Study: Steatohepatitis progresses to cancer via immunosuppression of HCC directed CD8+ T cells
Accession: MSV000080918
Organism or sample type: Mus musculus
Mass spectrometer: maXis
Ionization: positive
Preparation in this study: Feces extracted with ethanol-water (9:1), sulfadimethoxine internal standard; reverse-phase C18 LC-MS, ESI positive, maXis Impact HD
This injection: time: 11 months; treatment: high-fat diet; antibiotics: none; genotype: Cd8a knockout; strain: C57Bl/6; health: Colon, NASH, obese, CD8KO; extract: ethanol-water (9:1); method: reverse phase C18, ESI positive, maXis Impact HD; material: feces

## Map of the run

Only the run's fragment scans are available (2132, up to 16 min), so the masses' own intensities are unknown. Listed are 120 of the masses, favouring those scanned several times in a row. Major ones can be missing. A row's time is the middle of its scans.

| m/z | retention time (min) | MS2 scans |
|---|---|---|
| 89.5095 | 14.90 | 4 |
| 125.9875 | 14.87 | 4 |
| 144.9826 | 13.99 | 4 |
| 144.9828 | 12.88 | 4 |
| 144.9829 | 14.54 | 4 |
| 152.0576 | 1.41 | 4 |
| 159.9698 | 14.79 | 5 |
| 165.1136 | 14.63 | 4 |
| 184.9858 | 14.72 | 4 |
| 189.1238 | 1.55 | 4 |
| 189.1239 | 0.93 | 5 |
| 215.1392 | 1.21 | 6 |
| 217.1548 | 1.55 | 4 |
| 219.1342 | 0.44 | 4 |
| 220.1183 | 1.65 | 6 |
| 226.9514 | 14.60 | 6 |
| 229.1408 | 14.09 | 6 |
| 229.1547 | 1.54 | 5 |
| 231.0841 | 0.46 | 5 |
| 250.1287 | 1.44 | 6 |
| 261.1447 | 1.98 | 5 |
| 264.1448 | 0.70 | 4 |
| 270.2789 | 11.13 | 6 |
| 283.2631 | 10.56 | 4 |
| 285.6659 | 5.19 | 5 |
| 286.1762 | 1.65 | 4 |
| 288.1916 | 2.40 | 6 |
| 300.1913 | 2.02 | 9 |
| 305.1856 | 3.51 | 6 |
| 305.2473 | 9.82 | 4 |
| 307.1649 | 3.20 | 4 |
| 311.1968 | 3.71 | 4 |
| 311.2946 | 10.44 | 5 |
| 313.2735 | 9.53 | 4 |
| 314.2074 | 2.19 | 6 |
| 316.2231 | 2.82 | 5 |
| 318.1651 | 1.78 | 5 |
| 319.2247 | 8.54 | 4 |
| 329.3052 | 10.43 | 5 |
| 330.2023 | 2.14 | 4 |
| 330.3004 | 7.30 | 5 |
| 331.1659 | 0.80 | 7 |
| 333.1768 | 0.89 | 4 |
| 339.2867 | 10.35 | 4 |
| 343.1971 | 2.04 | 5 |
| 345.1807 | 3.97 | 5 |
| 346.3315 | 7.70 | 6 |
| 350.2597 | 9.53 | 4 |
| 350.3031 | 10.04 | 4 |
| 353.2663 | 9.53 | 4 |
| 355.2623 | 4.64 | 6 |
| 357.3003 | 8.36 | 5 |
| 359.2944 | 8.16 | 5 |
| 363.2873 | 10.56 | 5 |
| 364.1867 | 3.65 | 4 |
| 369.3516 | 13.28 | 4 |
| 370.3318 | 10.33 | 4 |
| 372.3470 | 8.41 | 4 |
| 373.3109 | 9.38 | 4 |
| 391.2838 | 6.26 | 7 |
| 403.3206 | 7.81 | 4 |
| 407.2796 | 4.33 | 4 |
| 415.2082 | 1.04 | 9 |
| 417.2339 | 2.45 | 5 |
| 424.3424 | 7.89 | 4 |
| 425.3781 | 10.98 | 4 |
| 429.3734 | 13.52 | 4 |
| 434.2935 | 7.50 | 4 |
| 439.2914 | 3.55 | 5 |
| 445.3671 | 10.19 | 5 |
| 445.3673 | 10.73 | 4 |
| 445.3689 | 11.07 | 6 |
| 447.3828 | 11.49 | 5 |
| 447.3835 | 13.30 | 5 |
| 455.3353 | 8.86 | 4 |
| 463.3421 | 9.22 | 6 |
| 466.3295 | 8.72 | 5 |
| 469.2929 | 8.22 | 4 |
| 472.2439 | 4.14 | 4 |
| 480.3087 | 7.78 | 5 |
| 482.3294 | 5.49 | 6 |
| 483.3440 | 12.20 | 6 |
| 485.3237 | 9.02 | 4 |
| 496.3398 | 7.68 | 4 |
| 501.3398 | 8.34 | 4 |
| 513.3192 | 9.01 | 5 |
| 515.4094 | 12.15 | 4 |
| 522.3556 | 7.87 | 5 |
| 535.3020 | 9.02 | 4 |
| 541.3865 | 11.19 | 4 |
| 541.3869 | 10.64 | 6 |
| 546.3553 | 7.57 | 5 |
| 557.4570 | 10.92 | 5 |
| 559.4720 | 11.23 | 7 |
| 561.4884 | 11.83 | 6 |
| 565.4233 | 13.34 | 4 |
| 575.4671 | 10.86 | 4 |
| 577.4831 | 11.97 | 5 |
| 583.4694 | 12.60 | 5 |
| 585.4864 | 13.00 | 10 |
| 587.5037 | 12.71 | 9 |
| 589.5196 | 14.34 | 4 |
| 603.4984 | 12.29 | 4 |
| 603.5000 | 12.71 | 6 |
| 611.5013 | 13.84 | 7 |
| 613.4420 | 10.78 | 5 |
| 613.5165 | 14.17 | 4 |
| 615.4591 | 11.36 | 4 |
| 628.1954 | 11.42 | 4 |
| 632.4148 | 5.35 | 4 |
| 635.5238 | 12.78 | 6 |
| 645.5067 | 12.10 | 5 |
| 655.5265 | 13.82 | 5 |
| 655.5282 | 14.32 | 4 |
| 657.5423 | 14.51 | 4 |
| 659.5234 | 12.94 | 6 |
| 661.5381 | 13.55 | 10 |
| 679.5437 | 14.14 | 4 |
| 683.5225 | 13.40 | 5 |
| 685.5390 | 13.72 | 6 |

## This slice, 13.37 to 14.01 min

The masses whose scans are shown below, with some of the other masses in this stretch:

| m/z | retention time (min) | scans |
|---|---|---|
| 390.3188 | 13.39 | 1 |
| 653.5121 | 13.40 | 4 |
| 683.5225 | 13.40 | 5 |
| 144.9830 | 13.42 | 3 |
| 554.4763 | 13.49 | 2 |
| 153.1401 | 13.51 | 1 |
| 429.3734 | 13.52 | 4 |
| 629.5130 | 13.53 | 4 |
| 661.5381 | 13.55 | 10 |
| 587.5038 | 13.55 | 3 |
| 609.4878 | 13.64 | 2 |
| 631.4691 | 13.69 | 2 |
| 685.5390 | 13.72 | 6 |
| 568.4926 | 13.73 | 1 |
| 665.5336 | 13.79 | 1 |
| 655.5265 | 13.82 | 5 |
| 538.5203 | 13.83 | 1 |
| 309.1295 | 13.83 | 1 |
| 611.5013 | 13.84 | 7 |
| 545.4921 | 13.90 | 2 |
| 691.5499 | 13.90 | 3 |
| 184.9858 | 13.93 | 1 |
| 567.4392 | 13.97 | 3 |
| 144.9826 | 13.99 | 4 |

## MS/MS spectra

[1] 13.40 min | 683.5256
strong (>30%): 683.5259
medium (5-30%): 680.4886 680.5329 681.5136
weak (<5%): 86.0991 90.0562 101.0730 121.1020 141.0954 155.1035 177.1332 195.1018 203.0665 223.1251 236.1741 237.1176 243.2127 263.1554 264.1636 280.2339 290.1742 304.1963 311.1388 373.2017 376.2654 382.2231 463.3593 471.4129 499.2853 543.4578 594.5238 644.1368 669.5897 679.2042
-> Ion formula probably C43H71O6+. This scan alone may not settle the call.

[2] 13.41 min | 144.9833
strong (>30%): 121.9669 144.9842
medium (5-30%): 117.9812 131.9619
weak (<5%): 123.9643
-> Ion formula C5H2N2NaS+; adduct and structure open. This scan alone may not settle the call. Some main peaks are unassigned, so the spectrum may be mixed.

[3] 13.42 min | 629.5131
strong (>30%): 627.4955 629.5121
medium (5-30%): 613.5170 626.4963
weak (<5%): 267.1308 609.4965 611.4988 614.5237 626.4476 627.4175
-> Candidate ion formulas, none certain: C35H69N2O7+ 0.34. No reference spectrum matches.

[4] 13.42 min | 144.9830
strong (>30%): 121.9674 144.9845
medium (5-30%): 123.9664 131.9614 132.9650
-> Likely inorganic or metal-containing ion. (p = 0.80)

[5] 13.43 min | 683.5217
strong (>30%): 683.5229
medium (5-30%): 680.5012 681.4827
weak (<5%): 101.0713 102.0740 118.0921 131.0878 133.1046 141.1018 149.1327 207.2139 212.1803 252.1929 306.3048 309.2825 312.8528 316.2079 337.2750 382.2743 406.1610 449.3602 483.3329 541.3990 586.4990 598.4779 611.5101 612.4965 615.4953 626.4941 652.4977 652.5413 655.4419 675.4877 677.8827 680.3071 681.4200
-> Small ions: 149.1327 C11H17+, 101.0713 C4H9N2O+. No confident formula. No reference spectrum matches.

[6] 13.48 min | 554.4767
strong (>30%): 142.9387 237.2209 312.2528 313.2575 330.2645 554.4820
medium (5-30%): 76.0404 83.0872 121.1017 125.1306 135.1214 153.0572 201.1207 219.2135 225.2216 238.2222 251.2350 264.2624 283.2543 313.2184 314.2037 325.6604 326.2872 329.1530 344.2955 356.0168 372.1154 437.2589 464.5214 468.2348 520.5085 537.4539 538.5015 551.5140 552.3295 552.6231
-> Ion formula probably C33H64NO5+.

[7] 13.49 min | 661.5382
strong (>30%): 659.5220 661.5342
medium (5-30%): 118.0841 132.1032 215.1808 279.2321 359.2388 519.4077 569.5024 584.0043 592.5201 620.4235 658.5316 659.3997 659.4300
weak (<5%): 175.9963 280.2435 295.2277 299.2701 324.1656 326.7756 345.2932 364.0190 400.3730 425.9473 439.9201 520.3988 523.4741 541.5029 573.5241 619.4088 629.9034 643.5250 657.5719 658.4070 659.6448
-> Small ions: 132.1032 C6H14NO2+. Candidate ion formulas, none certain: C36H73N2O8+ 0.50. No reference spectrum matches.

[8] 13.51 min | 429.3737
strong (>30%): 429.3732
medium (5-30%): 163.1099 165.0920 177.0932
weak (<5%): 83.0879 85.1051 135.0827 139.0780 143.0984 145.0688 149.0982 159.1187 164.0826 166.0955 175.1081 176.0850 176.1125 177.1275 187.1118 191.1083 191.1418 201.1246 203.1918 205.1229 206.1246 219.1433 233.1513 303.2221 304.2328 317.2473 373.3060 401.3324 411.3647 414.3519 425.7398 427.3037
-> Ion formula C29H49O2+; adduct and structure open. (p = 0.99).
Assigned peaks:
m/z 165.0920 C10H13O2+
m/z 177.1275 C12H17O+
m/z 187.1118 C13H15O+
m/z 191.1083 C12H15O2+
m/z 205.1229 C13H17O2+
m/z 411.3647 C29H47O+ loss of H2O
m/z 429.3732 C29H49O2+ precursor

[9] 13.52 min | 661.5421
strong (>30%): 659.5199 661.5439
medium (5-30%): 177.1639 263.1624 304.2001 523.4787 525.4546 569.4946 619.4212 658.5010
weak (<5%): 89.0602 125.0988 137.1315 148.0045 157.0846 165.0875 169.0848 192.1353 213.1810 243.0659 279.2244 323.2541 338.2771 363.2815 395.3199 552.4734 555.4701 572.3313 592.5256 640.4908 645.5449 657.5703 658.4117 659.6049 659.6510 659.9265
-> Ion formula probably C41H73O6+. This scan alone may not settle the call.

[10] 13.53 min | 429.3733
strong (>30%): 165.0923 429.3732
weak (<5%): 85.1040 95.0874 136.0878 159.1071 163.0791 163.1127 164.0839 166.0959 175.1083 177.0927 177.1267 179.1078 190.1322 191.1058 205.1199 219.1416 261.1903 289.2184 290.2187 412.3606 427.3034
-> Ion formula C29H49O2+; adduct and structure open. (p = 0.99).
Assigned peaks:
m/z 163.1127 C11H15O+
m/z 165.0923 C10H13O2+
m/z 177.0927 C11H13O2+
m/z 179.1078 C11H15O2+
m/z 289.2184 C19H29O2+
m/z 429.3732 C29H49O2+ precursor

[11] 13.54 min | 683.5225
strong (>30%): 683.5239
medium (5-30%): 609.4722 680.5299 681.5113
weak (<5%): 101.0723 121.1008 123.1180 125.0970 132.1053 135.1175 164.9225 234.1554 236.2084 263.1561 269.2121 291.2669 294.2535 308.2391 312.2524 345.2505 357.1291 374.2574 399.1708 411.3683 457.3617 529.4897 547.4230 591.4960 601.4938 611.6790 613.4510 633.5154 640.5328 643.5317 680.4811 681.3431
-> Small ions: 135.1175 C10H15+, 125.0970 C8H13O+, 123.1180 C9H15+. No confident formula. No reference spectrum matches.

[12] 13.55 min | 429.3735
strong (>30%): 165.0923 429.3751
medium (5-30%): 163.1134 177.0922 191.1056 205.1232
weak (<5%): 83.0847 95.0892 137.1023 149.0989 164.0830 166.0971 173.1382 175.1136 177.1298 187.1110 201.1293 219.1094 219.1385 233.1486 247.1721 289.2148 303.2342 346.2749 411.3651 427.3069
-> Ion formula C29H49O2+; adduct and structure open. This scan alone may not settle the call. (p = 0.97).
Assigned peaks:
m/z 163.1134 C11H15O+
m/z 165.0923 C10H13O2+
m/z 177.0922 C11H13O2+
m/z 205.1232 C13H17O2+
m/z 219.1385 C14H19O2+
m/z 303.2342 C20H31O2+
m/z 429.3751 C29H49O2+ precursor

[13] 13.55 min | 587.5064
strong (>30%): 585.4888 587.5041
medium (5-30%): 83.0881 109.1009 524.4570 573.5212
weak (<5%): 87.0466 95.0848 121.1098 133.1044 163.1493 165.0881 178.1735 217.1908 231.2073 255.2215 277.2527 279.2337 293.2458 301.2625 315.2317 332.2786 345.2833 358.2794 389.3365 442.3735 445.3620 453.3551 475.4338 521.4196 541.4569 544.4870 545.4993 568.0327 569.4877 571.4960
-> Ion formula probably C38H67O4+. This scan alone may not settle the call.

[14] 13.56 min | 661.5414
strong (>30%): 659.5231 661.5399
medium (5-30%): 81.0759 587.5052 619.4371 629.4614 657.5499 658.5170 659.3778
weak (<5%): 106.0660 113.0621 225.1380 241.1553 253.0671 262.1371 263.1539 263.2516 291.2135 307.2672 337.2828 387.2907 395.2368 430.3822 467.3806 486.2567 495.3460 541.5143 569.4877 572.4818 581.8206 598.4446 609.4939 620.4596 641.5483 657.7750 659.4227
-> Ion formula probably C41H73O6+. This scan alone may not settle the call.

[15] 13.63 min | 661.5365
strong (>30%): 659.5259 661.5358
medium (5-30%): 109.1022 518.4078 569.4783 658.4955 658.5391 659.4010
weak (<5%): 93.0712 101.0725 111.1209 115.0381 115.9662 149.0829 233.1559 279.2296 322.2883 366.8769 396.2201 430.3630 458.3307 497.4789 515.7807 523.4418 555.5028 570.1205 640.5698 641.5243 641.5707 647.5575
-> Small ions: 109.1022 C8H13+. Candidate ion formulas, none certain: C36H73N2O8+ 0.13. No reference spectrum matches.

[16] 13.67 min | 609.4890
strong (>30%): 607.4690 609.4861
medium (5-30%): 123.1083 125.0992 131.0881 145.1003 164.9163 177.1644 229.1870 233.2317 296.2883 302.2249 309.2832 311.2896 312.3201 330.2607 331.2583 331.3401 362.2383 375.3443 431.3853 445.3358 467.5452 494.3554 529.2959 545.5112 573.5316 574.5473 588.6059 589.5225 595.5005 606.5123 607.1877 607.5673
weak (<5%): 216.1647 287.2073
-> Ion formula probably C38H66NaO4+. This ion alone may not settle the call.

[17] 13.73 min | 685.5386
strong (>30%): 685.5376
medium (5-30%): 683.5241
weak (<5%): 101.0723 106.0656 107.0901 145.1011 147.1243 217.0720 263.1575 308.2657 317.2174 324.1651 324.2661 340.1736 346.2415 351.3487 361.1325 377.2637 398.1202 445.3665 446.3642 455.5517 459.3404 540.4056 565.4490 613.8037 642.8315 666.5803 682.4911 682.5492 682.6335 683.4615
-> Small ions: 147.1243 C5H15N4O+, 145.1011 C11H13+, 106.0656 C7H8N+. No confident formula. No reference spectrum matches.

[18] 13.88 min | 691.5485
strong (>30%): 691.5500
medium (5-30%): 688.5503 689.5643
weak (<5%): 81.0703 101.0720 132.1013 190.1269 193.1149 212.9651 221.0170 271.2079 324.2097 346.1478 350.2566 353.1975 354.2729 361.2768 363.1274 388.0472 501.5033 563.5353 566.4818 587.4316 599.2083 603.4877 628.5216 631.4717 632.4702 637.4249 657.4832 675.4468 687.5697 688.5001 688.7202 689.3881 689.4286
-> Small ions: 101.0720 C4H9N2O+, 81.0703 C6H9+. No confident formula. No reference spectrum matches.

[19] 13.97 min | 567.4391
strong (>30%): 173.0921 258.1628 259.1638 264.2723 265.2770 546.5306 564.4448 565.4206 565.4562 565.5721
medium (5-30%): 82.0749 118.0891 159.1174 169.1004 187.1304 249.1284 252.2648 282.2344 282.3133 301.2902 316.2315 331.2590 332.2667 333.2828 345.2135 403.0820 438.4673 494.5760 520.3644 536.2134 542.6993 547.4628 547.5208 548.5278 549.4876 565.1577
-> Small ions: 173.0921 C7H13N2O3+, 159.1174 C12H15+. No confident formula. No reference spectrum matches.

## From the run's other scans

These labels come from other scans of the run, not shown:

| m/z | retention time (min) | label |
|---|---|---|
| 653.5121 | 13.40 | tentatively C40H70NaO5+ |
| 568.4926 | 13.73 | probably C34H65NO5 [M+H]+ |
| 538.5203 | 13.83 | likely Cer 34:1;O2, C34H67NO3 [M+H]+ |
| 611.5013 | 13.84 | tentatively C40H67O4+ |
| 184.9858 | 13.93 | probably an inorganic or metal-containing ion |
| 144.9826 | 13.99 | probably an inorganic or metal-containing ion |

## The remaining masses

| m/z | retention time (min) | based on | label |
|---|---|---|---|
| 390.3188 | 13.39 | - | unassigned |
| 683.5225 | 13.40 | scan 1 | tentatively C43H71O6+ |
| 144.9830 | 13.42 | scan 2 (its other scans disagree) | probably C5H2N2NaS+ (the spectrum may be mixed) |
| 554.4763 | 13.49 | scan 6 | tentatively C33H64NO5+ |
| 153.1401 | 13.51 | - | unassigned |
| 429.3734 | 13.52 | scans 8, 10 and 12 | C29H49O2+ |
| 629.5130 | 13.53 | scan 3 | unassigned |
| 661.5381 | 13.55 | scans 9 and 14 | tentatively C41H73O6+ |
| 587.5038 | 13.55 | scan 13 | tentatively C38H67O4+ |
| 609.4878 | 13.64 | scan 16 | tentatively C38H66NaO4+ |
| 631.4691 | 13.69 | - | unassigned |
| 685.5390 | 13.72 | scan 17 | unassigned |
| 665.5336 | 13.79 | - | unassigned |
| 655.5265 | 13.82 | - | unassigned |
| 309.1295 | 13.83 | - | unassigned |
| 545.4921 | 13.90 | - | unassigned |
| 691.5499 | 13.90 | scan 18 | unassigned |
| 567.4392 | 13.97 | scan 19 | unassigned |